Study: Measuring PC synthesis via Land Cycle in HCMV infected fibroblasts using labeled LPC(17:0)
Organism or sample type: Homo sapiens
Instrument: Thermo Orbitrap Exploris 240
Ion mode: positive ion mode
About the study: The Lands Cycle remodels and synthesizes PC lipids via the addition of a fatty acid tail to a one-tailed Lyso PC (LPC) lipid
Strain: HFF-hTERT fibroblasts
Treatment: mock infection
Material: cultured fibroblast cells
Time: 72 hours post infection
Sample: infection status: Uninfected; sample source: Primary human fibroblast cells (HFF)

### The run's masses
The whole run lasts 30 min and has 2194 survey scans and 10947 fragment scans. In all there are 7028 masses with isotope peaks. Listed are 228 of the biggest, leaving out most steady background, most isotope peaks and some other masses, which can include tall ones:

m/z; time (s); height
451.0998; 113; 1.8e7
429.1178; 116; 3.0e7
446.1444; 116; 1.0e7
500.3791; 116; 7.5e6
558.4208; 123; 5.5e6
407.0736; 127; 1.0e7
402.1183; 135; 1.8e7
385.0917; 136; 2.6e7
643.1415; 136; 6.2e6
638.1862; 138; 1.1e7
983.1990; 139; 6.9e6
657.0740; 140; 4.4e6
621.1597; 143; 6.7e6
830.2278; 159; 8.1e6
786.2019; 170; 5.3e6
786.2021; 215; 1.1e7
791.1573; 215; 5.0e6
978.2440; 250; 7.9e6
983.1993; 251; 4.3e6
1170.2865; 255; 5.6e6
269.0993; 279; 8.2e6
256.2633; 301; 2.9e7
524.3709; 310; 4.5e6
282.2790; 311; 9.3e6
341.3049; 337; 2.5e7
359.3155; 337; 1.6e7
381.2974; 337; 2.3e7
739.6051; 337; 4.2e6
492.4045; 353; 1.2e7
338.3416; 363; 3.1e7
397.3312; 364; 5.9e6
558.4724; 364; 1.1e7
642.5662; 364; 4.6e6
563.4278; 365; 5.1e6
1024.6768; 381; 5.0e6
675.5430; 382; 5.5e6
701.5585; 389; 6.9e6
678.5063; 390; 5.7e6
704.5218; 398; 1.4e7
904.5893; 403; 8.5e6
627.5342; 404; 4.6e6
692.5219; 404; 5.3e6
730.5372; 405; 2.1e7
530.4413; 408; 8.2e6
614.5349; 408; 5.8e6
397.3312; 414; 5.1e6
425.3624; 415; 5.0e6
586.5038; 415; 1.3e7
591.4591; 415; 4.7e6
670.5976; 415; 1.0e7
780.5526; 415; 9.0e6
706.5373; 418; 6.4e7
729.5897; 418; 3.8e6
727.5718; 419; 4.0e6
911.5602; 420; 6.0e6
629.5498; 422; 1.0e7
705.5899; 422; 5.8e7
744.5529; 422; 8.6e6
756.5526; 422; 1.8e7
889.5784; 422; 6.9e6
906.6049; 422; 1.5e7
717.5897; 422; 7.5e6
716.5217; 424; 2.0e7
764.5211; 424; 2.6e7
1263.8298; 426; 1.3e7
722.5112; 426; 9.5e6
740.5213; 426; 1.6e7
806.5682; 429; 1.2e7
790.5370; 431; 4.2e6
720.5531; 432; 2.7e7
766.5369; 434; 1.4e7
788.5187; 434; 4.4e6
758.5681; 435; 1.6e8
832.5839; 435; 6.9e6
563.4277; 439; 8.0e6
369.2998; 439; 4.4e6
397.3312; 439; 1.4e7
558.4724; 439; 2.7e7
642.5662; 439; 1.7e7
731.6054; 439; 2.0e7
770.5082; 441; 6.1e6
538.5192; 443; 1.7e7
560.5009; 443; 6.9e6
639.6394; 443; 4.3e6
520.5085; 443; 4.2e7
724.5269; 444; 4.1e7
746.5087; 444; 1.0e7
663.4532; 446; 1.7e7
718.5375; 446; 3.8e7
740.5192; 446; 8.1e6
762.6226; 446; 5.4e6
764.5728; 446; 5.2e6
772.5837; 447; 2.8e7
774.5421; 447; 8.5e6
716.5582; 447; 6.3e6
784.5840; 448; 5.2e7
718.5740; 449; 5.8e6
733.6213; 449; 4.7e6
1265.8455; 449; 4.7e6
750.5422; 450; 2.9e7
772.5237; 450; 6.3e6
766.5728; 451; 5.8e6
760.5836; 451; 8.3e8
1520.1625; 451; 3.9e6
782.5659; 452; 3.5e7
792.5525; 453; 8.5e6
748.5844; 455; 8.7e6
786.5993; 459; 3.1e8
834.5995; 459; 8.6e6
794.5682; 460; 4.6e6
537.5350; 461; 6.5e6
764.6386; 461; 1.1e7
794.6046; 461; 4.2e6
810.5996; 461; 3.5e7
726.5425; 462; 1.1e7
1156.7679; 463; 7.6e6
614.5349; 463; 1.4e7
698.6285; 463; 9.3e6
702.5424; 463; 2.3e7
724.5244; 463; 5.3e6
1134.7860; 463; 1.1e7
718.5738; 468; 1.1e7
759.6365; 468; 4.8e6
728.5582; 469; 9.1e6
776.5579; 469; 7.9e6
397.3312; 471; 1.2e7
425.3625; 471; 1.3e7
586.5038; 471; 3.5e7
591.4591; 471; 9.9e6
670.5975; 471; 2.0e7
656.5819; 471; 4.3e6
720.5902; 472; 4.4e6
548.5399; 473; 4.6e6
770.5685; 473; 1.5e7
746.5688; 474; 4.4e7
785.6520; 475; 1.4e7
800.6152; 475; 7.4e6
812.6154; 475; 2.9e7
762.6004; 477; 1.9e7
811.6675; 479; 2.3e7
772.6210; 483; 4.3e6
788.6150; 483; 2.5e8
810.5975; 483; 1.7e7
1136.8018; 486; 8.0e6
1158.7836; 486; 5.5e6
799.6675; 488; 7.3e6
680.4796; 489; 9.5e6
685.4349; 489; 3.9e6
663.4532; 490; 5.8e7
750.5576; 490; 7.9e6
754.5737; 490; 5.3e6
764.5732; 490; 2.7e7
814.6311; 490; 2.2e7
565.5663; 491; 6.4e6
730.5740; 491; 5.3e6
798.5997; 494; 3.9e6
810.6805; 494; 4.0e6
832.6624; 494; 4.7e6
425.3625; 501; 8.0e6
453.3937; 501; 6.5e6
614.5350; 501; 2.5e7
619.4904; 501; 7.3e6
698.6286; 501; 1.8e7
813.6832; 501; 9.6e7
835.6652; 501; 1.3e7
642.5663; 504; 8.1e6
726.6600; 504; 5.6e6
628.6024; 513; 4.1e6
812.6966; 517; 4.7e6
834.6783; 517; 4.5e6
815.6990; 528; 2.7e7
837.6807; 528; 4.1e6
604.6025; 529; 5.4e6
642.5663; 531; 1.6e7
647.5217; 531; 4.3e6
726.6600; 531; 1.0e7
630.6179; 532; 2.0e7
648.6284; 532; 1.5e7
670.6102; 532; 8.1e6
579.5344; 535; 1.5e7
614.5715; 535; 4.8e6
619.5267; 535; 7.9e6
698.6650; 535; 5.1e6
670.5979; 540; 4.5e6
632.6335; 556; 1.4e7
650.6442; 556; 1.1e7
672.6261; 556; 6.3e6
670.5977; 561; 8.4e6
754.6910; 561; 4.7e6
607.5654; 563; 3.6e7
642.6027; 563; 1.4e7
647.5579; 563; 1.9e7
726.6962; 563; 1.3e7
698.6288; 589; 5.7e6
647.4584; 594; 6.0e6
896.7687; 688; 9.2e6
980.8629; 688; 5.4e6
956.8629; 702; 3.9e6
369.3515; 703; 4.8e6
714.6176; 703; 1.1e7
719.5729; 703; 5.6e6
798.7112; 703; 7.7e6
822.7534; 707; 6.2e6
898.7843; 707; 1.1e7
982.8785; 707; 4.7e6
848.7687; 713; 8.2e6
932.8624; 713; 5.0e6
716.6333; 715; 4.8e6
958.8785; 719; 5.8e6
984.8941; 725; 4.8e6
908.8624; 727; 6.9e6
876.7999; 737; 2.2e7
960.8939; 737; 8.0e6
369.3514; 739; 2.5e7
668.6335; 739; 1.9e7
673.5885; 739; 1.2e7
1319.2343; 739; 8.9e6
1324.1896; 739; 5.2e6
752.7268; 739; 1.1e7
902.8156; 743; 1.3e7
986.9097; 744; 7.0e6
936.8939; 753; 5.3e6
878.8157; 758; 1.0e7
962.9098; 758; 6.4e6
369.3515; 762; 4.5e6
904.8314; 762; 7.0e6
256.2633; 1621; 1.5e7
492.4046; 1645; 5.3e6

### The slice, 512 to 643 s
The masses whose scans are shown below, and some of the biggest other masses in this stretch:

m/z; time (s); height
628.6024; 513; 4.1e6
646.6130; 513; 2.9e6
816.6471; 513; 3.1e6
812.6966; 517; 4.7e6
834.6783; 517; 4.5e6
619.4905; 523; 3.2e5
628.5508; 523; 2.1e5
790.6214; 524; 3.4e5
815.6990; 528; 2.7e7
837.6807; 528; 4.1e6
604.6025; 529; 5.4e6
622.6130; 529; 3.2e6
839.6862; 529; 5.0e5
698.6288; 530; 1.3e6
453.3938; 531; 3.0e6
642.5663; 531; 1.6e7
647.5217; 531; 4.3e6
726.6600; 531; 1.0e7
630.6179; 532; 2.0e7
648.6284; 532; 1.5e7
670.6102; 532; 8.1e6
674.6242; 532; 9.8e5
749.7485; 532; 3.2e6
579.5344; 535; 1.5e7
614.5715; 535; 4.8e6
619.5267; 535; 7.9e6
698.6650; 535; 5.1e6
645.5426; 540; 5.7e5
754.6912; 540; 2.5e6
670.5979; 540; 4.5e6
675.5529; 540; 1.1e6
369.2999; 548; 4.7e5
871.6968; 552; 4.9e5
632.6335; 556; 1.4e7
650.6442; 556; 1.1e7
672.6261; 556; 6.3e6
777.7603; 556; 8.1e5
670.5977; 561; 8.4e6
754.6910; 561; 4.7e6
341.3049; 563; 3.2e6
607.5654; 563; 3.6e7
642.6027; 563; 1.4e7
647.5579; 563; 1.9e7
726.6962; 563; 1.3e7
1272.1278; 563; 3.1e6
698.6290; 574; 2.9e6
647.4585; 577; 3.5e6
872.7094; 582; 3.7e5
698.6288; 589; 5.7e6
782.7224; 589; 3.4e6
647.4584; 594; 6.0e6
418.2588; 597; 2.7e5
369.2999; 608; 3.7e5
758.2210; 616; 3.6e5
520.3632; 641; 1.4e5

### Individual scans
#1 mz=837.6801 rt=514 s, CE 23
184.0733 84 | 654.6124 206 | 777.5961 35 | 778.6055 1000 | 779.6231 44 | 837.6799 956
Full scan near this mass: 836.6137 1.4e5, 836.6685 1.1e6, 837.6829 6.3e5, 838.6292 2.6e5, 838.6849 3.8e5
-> Composition C47H95N2NaO6P+; not identified further.

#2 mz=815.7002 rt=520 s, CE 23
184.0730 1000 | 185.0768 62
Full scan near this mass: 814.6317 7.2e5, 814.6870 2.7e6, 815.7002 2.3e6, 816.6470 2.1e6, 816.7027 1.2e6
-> Likely the lipid SM 42:1;O2 (C47H95N2O6P, [M+H]+).
Peak assignments: 184.0730: C5H15NO4P+

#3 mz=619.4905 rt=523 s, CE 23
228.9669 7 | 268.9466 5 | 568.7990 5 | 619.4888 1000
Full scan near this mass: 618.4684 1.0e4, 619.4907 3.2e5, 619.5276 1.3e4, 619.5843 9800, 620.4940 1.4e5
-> Composition C36H68NaO6+; not identified further. This ion alone may not settle the call.

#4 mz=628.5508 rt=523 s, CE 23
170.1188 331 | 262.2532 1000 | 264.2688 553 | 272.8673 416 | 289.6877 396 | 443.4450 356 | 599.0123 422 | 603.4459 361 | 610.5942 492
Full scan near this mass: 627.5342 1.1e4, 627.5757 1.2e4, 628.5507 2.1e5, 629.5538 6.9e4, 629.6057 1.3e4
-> Ion formula probably C37H74NO6+.

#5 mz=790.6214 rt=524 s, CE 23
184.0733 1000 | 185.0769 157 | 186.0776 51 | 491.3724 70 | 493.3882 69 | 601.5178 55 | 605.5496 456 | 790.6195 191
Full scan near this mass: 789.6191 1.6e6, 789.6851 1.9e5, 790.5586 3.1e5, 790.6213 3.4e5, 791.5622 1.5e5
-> Likely the lipid PC 36:1 (C44H86NO8P, [M+H]+). What was isolated is the M+2 isotope of that ion. The spectrum may be mixed.

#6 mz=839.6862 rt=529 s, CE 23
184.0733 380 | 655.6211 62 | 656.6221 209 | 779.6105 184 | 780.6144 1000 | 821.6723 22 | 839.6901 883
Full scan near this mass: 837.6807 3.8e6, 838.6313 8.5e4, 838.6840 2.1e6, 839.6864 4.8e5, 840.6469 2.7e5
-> Ion formula probably C47H95N2NaO6P+. What was isolated is the M+2 isotope of that ion.

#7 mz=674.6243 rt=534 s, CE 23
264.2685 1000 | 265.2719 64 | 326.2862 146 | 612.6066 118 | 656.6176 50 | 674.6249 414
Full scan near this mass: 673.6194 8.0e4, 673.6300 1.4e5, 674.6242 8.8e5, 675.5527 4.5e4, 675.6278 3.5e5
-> Candidate ion formulas, none certain: C47H80NO+, score 0.54. The first would be C47H79NO as [M+H]+.

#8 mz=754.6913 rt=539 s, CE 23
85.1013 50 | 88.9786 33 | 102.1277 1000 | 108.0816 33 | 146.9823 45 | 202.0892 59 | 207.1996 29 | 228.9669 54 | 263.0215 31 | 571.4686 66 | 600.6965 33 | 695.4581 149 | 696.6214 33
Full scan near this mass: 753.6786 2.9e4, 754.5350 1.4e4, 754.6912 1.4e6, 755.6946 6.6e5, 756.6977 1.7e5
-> Ion formula probably C46H92NO6+. A better scan would help confirm this.
Peak assignments: 85.1013: C6H13+

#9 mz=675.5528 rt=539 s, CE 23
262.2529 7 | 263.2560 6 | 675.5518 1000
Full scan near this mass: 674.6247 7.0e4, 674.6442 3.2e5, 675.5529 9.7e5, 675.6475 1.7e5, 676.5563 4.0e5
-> Composition C40H76NaO6+; not identified further. This ion alone may not settle the call.

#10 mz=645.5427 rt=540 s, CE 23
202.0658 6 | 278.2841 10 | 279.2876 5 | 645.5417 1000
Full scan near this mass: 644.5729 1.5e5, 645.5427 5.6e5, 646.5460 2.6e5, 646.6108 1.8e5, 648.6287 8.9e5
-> Composition C39H74NaO5+; not identified further. This ion alone may not settle the call.

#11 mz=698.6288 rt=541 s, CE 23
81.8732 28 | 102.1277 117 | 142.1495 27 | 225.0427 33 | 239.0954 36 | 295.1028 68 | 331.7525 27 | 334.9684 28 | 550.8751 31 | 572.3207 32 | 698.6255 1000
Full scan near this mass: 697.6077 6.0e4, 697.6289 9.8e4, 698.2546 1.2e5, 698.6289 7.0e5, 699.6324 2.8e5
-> Ion formula probably C42H84NO6+. A better scan would help confirm this.

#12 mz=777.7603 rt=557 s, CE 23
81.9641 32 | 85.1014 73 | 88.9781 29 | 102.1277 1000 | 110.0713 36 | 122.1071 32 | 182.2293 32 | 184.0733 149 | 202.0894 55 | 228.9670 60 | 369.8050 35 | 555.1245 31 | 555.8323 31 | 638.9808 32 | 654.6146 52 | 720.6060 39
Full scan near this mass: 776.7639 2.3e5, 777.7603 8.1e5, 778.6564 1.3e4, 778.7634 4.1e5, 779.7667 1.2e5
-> No confident match or formula.

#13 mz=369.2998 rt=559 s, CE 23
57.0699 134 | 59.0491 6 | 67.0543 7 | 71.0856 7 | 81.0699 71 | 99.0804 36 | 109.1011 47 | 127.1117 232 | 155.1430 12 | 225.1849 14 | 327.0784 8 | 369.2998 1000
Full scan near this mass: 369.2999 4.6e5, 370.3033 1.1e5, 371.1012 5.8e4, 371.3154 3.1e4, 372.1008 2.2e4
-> Ion formula probably C22H41O4+.
Peak assignments: 369.2998: precursor; 225.1849: C14H25O2+; 155.1430: C10H19O+; 127.1117: C8H15O+; 109.1011: C8H13+; 99.0804: C6H11O+; 81.0699: C6H9+; 57.0699: C4H9+

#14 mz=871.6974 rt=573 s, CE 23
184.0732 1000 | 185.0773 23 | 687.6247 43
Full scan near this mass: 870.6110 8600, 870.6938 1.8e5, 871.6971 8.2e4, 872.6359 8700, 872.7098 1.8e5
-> Tentatively the lipid PC 42:2 (C50H96NO8P, [M+H]+). What was isolated is the M+1 isotope of that ion.

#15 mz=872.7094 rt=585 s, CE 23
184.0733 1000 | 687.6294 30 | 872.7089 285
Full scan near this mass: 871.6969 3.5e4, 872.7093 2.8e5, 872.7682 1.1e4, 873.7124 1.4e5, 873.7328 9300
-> Likely the lipid PC 42:1 (C50H98NO8P, [M+H]+).
Peak assignments: 872.7089: precursor; 184.0733: C5H15NO4P+

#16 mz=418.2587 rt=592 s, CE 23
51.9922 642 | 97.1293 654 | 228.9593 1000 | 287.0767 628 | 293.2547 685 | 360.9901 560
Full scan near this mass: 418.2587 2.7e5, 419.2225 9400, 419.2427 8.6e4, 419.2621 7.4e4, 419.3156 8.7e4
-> Ion formula probably C24H36NO5+. A better scan would help confirm this. Some main peaks are unassigned, so the spectrum may be mixed.

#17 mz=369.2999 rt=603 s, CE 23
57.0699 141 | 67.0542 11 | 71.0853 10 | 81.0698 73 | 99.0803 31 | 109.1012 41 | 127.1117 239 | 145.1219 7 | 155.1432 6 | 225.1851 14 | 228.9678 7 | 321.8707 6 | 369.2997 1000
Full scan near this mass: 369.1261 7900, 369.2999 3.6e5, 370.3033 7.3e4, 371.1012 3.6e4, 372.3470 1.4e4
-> Ion formula probably C22H41O4+.
Peak assignments: 369.2997: precursor; 225.1851: C14H25O2+; 127.1117: C8H15O+; 109.1012: C8H13+; 99.0803: C6H11O+; 81.0698: C6H9+; 71.0853: C5H11+; 67.0542: C5H7+; 57.0699: C4H9+

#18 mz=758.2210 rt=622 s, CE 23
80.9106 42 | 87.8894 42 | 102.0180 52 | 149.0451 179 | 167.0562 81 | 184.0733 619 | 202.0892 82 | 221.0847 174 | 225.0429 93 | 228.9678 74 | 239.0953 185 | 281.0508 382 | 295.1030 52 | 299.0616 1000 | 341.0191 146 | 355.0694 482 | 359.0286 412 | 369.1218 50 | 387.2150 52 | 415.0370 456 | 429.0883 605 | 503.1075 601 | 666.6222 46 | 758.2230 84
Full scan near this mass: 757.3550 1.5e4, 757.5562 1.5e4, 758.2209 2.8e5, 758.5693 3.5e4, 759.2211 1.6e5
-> Not annotated.

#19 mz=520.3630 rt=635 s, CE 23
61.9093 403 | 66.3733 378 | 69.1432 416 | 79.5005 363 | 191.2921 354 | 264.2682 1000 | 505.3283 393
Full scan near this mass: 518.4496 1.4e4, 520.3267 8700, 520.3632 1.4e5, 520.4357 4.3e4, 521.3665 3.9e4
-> Ion formula probably C30H50NO6+. Some main peaks are unassigned, so the spectrum may be mixed.

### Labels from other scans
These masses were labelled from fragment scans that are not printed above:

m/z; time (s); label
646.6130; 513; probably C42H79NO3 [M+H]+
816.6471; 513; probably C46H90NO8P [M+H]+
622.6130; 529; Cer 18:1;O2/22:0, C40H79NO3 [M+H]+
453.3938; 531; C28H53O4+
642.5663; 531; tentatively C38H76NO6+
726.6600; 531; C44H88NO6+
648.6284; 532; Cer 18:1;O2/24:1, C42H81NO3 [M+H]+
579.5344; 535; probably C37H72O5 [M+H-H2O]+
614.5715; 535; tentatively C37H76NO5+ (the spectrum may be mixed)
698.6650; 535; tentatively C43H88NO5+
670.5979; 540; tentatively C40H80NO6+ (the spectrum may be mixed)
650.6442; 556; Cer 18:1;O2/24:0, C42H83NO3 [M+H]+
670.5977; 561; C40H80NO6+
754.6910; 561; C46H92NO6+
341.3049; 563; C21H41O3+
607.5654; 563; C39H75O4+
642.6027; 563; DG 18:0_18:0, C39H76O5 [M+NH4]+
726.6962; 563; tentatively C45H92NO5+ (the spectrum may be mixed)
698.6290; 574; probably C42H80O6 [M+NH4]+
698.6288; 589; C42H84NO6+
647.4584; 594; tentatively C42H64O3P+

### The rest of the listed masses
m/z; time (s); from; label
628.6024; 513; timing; probably [M+H-H2O]+ of the molecule that gives 646.6130 (C42H79NO3)
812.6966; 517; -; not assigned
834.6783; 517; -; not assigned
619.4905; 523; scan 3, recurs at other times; probably C36H68NaO6+ (perhaps background, or a peak's tail)
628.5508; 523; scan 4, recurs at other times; tentatively C37H74NO6+ (perhaps background, or a peak's tail)
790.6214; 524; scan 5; perhaps an isotope peak of C44H87NO8P+
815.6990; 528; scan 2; likely SM 42:1;O2, C47H95N2O6P [M+H]+
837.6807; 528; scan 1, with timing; probably [M+Na]+ of the molecule that gives 815.6990 (likely SM 42:1;O2)
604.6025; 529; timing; probably [M+H-H2O]+ of the molecule that gives 622.6130 (Cer 18:1;O2/22:0)
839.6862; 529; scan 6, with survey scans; probably an isotope peak of 837.6807
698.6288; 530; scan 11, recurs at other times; tentatively C42H84NO6+ (perhaps background, or a peak's tail)
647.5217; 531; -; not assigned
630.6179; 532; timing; probably [M+H-H2O]+ of the molecule that gives 648.6284 (Cer 18:1;O2/24:1)
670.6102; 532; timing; probably [M+Na]+ of the molecule that gives 648.6284 (Cer 18:1;O2/24:1)
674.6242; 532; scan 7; not assigned
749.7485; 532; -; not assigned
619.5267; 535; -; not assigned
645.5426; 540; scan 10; probably C39H74NaO5+
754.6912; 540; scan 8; tentatively C46H92NO6+
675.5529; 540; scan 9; probably C40H76NaO6+
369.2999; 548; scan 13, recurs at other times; tentatively C22H41O4+ (perhaps background, or a peak's tail)
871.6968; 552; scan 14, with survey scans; probably an isotope peak of 870.6935
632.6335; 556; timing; probably [M+H-H2O]+ of the molecule that gives 650.6442 (Cer 18:1;O2/24:0)
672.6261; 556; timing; probably [M+Na]+ of the molecule that gives 650.6442 (Cer 18:1;O2/24:0)
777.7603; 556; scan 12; not assigned
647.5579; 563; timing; probably [M+Na]+ of the molecule that gives 642.6027 (DG 18:0_18:0)
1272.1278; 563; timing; probably [2M+Na]+ of the molecule that gives 642.6027 (DG 18:0_18:0)
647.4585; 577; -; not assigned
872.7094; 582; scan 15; likely PC 42:1, C50H98NO8P [M+H]+
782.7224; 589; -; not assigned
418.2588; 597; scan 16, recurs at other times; tentatively C24H36NO5+ (the spectrum may be mixed) (perhaps background, or a peak's tail)
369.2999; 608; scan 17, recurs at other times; tentatively C22H41O4+ (perhaps background, or a peak's tail)
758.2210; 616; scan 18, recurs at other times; not assigned (perhaps background, or a peak's tail)
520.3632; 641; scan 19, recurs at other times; tentatively C30H50NO6+ (the spectrum may be mixed) (perhaps background, or a peak's tail)

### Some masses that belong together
- At 513 s, 2 masses probably come from one molecule, C42H79NO3: 646.6130 [M+H]+ and 628.6024 [M+H-H2O]+.
- At 528 s, 2 masses probably come from one molecule, likely SM 42:1;O2 (C47H95N2O6P): 815.6990 [M+H]+ and 837.6807 [M+Na]+.
- At 529 s, 2 masses probably come from one molecule, Cer 18:1;O2/22:0 (C40H79NO3): 622.6130 [M+H]+ and 604.6025 [M+H-H2O]+.
- At 532 s, 3 masses probably come from one molecule, Cer 18:1;O2/24:1 (C42H81NO3): 648.6284 [M+H]+, 670.6102 [M+Na]+ and 630.6179 [M+H-H2O]+.
- At 556 s, 3 masses probably come from one molecule, Cer 18:1;O2/24:0 (C42H83NO3): 650.6442 [M+H]+, 672.6261 [M+Na]+ and 632.6335 [M+H-H2O]+.
- At 563 s, 3 masses probably come from one molecule, DG 18:0_18:0 (C39H76O5): 642.6027 [M+NH4]+, 647.5579 [M+Na]+ and 1272.1278 [2M+Na]+.